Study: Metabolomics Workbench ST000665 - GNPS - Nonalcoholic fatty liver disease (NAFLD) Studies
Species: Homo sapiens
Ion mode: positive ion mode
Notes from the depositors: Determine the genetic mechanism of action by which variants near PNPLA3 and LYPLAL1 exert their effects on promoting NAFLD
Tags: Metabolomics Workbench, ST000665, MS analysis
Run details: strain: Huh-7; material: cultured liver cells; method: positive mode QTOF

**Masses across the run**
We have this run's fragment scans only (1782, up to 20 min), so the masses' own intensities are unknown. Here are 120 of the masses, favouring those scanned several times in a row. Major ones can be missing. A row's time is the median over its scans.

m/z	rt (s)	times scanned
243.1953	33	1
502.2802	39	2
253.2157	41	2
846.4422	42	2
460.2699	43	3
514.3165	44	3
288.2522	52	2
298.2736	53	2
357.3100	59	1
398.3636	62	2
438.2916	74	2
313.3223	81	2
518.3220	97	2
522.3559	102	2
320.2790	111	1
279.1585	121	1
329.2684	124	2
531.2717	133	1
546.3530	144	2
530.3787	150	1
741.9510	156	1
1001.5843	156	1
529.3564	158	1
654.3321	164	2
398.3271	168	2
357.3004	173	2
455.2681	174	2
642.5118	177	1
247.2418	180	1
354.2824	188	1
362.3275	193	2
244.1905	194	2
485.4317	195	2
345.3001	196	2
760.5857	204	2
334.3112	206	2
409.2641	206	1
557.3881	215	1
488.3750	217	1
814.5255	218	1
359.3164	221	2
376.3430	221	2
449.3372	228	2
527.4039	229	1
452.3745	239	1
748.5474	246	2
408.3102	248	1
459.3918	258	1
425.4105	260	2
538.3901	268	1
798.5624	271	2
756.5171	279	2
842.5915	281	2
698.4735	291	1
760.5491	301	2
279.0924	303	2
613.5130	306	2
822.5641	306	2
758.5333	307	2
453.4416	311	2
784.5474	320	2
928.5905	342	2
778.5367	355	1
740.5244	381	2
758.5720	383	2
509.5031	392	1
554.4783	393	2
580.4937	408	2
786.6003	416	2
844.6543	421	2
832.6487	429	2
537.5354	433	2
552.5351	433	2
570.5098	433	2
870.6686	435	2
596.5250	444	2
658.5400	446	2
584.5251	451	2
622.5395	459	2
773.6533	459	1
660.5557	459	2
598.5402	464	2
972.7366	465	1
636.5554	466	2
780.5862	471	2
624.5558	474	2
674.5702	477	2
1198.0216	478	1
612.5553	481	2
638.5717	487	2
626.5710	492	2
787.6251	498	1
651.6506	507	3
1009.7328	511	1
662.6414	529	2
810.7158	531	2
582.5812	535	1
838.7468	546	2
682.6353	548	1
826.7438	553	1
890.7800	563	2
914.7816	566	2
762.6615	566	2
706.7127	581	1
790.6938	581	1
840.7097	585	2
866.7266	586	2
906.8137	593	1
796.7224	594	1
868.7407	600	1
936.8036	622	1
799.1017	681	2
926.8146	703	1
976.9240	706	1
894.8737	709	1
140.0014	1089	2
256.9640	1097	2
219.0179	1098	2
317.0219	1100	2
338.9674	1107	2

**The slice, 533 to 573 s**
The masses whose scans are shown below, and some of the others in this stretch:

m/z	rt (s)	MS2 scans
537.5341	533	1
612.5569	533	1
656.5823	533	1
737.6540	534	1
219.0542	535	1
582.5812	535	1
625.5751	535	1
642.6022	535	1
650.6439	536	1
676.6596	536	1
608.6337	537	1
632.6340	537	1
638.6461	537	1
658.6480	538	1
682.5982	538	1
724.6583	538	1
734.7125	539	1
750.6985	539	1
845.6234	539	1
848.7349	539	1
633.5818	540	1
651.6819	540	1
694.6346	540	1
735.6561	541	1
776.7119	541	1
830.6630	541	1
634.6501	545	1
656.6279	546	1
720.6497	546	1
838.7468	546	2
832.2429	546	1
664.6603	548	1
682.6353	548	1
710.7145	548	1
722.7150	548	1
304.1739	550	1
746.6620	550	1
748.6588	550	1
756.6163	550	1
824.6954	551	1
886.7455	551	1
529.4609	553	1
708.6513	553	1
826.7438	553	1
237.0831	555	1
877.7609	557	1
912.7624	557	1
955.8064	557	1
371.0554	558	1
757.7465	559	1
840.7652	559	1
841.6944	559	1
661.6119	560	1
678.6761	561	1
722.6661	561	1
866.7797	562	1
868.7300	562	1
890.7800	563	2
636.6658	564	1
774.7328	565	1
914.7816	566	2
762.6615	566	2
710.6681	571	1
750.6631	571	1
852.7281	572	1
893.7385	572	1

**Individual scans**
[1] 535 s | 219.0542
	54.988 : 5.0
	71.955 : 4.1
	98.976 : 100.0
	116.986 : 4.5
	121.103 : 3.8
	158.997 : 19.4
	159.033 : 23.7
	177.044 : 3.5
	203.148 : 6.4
Reads as metal adduct ion.

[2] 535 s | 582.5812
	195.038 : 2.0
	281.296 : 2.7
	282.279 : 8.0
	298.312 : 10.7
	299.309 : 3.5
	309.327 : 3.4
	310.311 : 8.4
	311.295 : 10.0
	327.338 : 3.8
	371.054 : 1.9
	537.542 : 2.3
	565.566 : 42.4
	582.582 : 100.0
Ion formula C37H76NO3+; adduct and structure open. This scan alone may not settle the call.

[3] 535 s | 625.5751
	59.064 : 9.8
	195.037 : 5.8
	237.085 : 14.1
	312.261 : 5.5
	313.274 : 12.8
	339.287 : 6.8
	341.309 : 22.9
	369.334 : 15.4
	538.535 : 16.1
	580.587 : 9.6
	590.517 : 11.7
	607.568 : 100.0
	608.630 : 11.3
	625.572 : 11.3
Ion formula probably C39H77O5+.
Peaks: m/z 625.572 C39H77O5+ (precursor) | m/z 607.568 C39H75O4+ | m/z 313.274 C19H37O3+

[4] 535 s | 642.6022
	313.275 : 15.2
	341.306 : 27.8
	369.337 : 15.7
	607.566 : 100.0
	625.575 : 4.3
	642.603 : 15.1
[M+NH4]+ of DG 36:0, C39H76O5 (rule-based lipid annotation).
Peaks: m/z 642.603 C39H80NO5+ (precursor) | m/z 625.575 C39H77O5+ | m/z 607.566 C39H75O4+ | m/z 369.337 C23H45O3+ | m/z 341.306 C21H41O3+ | m/z 313.275 C19H37O3+

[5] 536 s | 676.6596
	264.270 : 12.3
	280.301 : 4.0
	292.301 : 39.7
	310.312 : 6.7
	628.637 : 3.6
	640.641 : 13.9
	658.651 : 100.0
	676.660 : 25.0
Tentatively the lipid Cer 44:2;O2 (C44H85NO3, [M+H]+).
Peaks: m/z 676.660 C44H86NO3+ (precursor) | m/z 658.651 C44H84NO2+ | m/z 640.641 C44H82NO+ | m/z 310.312 C20H40NO+ | m/z 292.301 C20H38N+ | m/z 264.270 C18H34N+

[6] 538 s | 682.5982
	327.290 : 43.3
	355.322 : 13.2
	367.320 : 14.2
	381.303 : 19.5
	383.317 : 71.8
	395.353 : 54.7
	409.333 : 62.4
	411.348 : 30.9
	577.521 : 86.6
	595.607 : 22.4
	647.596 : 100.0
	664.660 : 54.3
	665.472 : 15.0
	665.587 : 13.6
triacylglycerol; TG 38:1; C41H76O6; [M+NH4]+.
Peaks: m/z 595.607 C39H79O3+ | m/z 577.521 C37H69O4+ | m/z 411.348 C25H47O4+ | m/z 409.333 C25H45O4+ | m/z 395.353 C25H47O3+ | m/z 383.317 C23H43O4+ | m/z 381.303 C23H41O4+ | m/z 367.320 C23H43O3+ | m/z 355.322 C22H43O3+ | m/z 327.290 C20H39O3+

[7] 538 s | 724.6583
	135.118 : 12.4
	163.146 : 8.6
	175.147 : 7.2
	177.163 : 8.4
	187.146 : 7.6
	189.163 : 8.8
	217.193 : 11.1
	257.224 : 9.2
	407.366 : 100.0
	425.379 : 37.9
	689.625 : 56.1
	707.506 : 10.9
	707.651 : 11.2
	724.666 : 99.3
Likely formula C48H82O3 ([M+NH4]+, ion C48H86NO3+).
Peaks: m/z 724.666 C48H86NO3+ (precursor) | m/z 689.625 C48H81O2+ | m/z 425.379 C30H49O+ | m/z 407.366 C30H47+ | m/z 135.118 C10H15+

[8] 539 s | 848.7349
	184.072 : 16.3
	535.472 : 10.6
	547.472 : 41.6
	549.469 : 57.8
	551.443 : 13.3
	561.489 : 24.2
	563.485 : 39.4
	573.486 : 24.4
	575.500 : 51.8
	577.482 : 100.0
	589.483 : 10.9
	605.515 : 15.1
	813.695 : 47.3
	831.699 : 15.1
Ion formula probably C52H98NO7+.
Peaks: m/z 813.695 C52H93O6+ | m/z 605.515 C38H69O5+ | m/z 589.483 C37H65O5+ | m/z 577.482 C36H65O5+ | m/z 573.486 C37H65O4+ | m/z 561.489 C36H65O4+ | m/z 547.472 C35H63O4+ | m/z 535.472 C34H63O4+

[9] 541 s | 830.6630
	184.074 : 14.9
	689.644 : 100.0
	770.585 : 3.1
Ion formula C47H93NO8P+; adduct and structure open. Likely class: Glycerophospholipids.
Peaks: m/z 689.644 C45H85O4+ | m/z 184.074 C5H15NO4P+

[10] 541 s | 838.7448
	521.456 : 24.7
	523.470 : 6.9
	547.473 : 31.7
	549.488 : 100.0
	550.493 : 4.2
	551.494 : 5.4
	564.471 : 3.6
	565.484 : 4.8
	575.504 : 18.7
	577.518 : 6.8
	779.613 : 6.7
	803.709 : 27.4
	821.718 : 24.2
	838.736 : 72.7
Mass differences fit NH3 to 821.718, H2O + NH3 to 803.709.

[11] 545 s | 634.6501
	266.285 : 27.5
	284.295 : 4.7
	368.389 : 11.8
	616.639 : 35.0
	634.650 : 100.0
Ion formula C42H84NO2+; adduct and structure open.
Peaks: m/z 634.650 C42H84NO2+ (precursor) | m/z 616.639 C42H82NO+ | m/z 368.389 C24H50NO+ | m/z 284.295 C18H38NO+ | m/z 266.285 C18H36N+

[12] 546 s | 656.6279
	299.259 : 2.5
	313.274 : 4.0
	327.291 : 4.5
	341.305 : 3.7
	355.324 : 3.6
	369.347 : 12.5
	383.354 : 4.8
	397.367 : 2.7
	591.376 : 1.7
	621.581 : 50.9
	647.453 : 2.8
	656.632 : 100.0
Ion formula C42H83NNaO2+; adduct and structure open. Another ion of the same compound would help confirm this.

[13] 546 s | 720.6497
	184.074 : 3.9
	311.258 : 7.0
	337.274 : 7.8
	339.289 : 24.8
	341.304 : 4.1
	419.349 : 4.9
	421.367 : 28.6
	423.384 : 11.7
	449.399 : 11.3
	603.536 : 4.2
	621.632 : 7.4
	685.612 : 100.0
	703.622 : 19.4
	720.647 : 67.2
DG 42:3, C45H82O5, [M+NH4]+; diacylglycerol by its class-specific fragments.
Peaks: m/z 720.647 C45H86NO5+ (precursor) | m/z 703.622 C45H83O5+ | m/z 685.612 C45H81O4+ | m/z 603.536 C39H71O4+ | m/z 449.399 C29H53O3+ | m/z 423.384 C27H51O3+ | m/z 421.367 C27H49O3+ | m/z 341.304 C21H41O3+ | m/z 339.289 C21H39O3+ | m/z 337.274 C21H37O3+ | m/z 311.258 C19H35O3+

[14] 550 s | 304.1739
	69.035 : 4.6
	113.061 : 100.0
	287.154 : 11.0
Tentatively C=C(C)C(=O)OCCOCCOCCOC(=O)C(=C)C or a related isomer (C14H22O6, [M+NH4]+). Likely class: Carboxylic acids and derivatives.
Possible structures for C14H22O6 [M+NH4]+ (probability): C=C(C)C(=O)OCCOCCOCCOC(=O)C(=C)C: 0.47 | none of these: 0.53
Peaks: m/z 113.061 C6H9O2+ | m/z 69.035 C4H5O+

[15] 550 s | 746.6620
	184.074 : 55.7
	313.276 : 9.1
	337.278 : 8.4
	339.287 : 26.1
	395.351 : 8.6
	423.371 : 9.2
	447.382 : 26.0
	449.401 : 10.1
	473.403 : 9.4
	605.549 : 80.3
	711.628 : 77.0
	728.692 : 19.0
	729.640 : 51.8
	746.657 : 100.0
DG 44:4, C47H84O5, [M+NH4]+; diacylglycerol by its class-specific fragments.
Peaks: m/z 729.640 C47H85O5+ | m/z 711.628 C47H83O4+ | m/z 605.549 C39H73O4+ | m/z 473.403 C31H53O3+ | m/z 449.401 C29H53O3+ | m/z 447.382 C29H51O3+ | m/z 395.351 C25H47O3+ | m/z 337.278 C24H35N+• | m/z 313.276 C19H37O3+

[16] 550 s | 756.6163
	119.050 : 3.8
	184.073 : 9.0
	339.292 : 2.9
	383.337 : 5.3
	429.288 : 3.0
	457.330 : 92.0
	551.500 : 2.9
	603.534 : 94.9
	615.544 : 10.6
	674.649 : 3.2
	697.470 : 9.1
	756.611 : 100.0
Likely formula C47H78O6 ([M+NH4]+, ion C47H82NO6+).
Possible structures for C47H78O6 [M+NH4]+ (probability): CCCCCCCCC=CCCCCCCCC(=O)OCC(COC(=O)c1ccccc1C)OC(=O)CCCCCCCC=CCCCCCCCC (in silico): 0.07 | CCCCCCCCC=CCCCCCCCC(=O)OCC(COC(=O)CCCCCCCC=CCCCCCCCC)OC(=O)Cc1ccccc1 (in silico): 0.03 | CCCCCCCCC=CCCCCCCCC(=O)OCC(COC(=O)Cc1ccccc1)OC(=O)CCCCCCCC=CCCCCCCCC (in silico): 0.03 | CCCCCCCCC=CCCCCCCCC(=O)OCC(COC(=O)c1ccc(C)cc1)OC(=O)CCCCCCCC=CCCCCCCCC (in silico): 0.03 | none of these: 0.84
Peaks: m/z 756.611 C47H82NO6+ (precursor) | m/z 603.534 C39H71O4+ | m/z 457.330 C29H45O4+ | m/z 119.050 C8H7O+

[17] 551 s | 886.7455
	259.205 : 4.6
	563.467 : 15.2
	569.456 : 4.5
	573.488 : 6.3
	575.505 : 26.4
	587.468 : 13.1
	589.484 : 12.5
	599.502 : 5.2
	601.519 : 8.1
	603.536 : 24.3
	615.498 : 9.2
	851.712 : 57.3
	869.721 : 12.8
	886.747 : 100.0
Ion formula probably C55H100NO7+.
Peaks: m/z 886.747 C55H100NO7+ (precursor) | m/z 869.721 C55H97O7+ | m/z 851.712 C55H95O6+ | m/z 615.498 C39H67O5+ | m/z 603.536 C39H71O4+ | m/z 601.519 C39H69O4+ | m/z 599.502 C39H67O4+ | m/z 589.484 C37H65O5+ | m/z 587.468 C37H63O5+ | m/z 575.505 C37H67O4+ | m/z 573.488 C37H65O4+ | m/z 569.456 C37H61O4+ | m/z 563.467 C35H63O5+ | m/z 259.205 C18H27O+

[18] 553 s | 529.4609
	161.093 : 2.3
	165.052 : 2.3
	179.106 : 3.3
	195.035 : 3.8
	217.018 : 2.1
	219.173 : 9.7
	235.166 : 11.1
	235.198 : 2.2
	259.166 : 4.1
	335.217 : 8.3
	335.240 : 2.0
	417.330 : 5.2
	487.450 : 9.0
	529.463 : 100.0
Mass differences fit C2H2O to 487.450.

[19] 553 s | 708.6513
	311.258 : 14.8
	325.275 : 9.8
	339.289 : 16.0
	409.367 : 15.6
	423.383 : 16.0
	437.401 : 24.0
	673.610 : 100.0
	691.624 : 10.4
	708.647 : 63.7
Ion formula C44H86NO5+; adduct and structure open.

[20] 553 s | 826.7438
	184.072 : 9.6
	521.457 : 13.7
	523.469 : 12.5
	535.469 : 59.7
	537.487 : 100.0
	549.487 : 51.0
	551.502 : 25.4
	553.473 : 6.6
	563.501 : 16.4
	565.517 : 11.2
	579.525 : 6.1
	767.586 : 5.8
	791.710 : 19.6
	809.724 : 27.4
Ion formula probably C50H100NO7+.
Peaks: m/z 809.724 C50H97O7+ | m/z 791.710 C50H95O6+ | m/z 565.517 C36H69O4+ | m/z 551.502 C35H67O4+ | m/z 537.487 C34H65O4+

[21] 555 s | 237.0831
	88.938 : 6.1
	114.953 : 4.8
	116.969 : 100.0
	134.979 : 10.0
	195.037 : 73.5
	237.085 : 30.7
Reads as inorganic or metal-containing ion.

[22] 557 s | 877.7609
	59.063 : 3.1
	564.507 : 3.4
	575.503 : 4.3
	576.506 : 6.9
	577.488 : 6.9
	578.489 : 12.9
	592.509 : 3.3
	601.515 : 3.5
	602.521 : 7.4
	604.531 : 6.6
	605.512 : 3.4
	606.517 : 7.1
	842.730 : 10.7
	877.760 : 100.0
Ion formula probably C53H101N2O7+. Another ion of the same compound would help confirm this.
Peaks: m/z 877.760 C53H101N2O7+ (precursor) | m/z 842.730 C53H96NO6+ | m/z 604.531 C38H70NO4+ | m/z 601.515 C34H69N2O6+ | m/z 592.509 C37H68O5+• | m/z 577.488 C36H65O5+

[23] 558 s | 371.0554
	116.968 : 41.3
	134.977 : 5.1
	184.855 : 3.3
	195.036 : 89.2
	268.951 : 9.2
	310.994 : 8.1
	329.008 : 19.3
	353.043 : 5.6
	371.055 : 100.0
Reads as metal adduct ion.

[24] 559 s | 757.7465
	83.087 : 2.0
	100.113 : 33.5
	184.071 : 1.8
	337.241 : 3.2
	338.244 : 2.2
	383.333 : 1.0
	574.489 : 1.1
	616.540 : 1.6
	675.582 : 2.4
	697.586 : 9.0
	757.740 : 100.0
Small ions: 100.113 C6H14N+, 83.087 C6H11+.

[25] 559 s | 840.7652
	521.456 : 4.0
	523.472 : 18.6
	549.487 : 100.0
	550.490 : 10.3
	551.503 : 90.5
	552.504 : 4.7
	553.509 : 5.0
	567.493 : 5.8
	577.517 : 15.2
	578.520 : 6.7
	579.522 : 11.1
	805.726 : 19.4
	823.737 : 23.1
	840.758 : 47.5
Mass differences fit NH3 to 823.737, H2O + NH3 to 805.726.

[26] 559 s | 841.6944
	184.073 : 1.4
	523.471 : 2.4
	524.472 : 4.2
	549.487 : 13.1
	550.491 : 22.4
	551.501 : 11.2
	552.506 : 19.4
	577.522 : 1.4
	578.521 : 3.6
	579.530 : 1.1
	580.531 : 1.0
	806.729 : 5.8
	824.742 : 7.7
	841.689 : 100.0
Ion formula probably C51H94NaO7+. Another ion of the same compound would help confirm this.

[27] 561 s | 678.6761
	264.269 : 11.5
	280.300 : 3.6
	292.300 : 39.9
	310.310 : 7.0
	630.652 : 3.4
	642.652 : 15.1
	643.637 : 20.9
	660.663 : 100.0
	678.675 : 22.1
Tentatively the lipid Cer 44:1;O2 (C44H87NO3, [M+H]+).
Peaks: m/z 678.675 C44H88NO3+ (precursor) | m/z 660.663 C44H86NO2+ | m/z 643.637 C44H83O2+ | m/z 310.310 C20H40NO+ | m/z 292.300 C20H38N+ | m/z 264.269 C18H34N+

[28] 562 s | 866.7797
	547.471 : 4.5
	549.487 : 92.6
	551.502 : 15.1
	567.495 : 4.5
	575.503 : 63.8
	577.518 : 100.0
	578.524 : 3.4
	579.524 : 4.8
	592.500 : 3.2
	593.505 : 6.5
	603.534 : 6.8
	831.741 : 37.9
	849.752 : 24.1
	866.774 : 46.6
Likely formula C53H100O7 ([M+NH4]+, ion C53H104NO7+).
Peaks: m/z 866.774 C53H104NO7+ (precursor) | m/z 849.752 C53H101O7+ | m/z 831.741 C53H99O6+ | m/z 577.518 C37H69O4+ | m/z 551.502 C35H67O4+ | m/z 549.487 C35H65O4+

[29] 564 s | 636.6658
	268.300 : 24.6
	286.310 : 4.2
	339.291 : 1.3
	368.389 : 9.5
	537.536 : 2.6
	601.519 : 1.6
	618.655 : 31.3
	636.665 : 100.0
Tentatively N-[(2S,3R)-3-hydroxyoctadecan-2-yl]tetracosanamide, CCCCCCCCCCCCCCCCCCCCCCCC(=O)NC(C)C(O)CCCCCCCCCCCCCCC or a related isomer (C42H85NO2, [M+H]+).
Peaks: m/z 636.665 C42H86NO2+ (precursor) | m/z 618.655 C42H84NO+ | m/z 368.389 C24H50NO+ | m/z 286.310 C18H40NO+ | m/z 268.300 C18H38N+

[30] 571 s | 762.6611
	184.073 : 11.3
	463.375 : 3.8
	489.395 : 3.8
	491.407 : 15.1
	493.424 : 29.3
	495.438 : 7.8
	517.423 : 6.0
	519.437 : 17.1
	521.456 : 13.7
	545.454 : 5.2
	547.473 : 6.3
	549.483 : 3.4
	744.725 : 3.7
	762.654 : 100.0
Level 3: TG 44:3 | C47H84O6 | [M+NH4]+.
Peaks: m/z 762.654 C47H88NO6+ (precursor) | m/z 547.473 C35H63O4+ | m/z 521.456 C33H61O4+ | m/z 493.424 C31H57O4+ | m/z 489.395 C31H53O4+

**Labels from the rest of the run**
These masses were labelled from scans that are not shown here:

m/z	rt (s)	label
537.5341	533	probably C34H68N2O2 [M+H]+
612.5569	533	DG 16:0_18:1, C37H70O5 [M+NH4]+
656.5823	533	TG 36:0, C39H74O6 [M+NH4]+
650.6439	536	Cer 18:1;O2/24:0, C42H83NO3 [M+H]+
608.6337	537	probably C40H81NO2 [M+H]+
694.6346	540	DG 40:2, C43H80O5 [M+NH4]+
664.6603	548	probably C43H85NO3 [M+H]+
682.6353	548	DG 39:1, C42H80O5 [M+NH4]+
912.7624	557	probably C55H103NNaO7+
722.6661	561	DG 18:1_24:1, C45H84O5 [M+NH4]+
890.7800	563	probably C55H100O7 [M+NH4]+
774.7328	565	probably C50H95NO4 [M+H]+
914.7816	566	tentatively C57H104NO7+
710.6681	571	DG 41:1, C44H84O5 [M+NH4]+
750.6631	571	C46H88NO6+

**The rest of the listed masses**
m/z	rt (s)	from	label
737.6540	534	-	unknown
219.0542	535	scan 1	probably a metal adduct ion
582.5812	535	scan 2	probably C37H76NO3+
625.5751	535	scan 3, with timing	probably [M+H]+ of the molecule that gives 642.6022 (DG 36:0)
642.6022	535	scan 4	DG 36:0, C39H76O5 [M+NH4]+
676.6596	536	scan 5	tentatively Cer 44:2;O2, C44H85NO3 [M+H]+
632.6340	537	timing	probably [M+H-H2O]+ of the molecule that gives 650.6439 (Cer 18:1;O2/24:0)
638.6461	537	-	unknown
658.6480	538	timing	probably [M+H-H2O]+ of the molecule that gives 676.6596 (tentatively Cer 44:2;O2)
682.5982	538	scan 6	TG 38:1, C41H76O6 [M+NH4]+
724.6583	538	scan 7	probably C48H82O3 [M+NH4]+
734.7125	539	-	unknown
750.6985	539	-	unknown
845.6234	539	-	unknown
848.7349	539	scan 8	tentatively C52H98NO7+
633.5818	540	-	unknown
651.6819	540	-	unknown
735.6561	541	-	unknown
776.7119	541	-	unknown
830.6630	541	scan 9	C47H93NO8P+
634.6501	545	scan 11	C42H84NO2+
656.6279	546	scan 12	probably C42H83NNaO2+
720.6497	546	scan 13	DG 42:3, C45H82O5 [M+NH4]+
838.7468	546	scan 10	unknown
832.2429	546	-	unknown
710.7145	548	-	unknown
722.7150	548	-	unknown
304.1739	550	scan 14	tentatively C=C(C)C(=O)OCCOCCOCCOC(=O)C(=C)C or an isomer, C14H22O6 [M+NH4]+, usually a lab contaminant
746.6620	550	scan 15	DG 44:4, C47H84O5 [M+NH4]+
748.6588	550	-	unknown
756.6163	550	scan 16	probably C47H78O6 [M+NH4]+
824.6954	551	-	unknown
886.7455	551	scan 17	tentatively C55H100NO7+
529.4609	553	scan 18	unknown
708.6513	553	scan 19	probably C44H86NO5+
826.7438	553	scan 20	tentatively C50H100NO7+
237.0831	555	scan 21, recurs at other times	probably an inorganic or metal-containing ion (perhaps background, or a peak's tail)
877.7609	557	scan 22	tentatively C53H101N2O7+
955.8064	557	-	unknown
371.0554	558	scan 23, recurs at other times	probably a metal adduct ion (perhaps background, or a peak's tail)
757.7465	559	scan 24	unknown
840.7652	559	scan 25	unknown
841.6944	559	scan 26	tentatively C51H94NaO7+
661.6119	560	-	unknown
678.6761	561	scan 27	tentatively Cer 44:1;O2, C44H87NO3 [M+H]+
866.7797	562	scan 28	probably C53H100O7 [M+NH4]+
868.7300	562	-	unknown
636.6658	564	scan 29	tentatively N-[(2S,3R)-3-hydroxyoctadecan-2-yl]tetracosanamide or an isomer, C42H85NO2 [M+H]+
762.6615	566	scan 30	TG 44:3, C47H84O6 [M+NH4]+
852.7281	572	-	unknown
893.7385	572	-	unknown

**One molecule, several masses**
- At 535 s, 2 masses probably come from one molecule, DG 36:0 (C39H76O5): 642.6022 [M+NH4]+ and 625.5751 [M+H]+.
- At 536 s, 2 masses probably come from one molecule, Cer 18:1;O2/24:0 (C42H83NO3): 650.6439 [M+H]+ and 632.6340 [M+H-H2O]+.
- At 536 s, 2 masses probably come from one molecule, tentatively Cer 44:2;O2 (C44H85NO3): 676.6596 [M+H]+ and 658.6480 [M+H-H2O]+.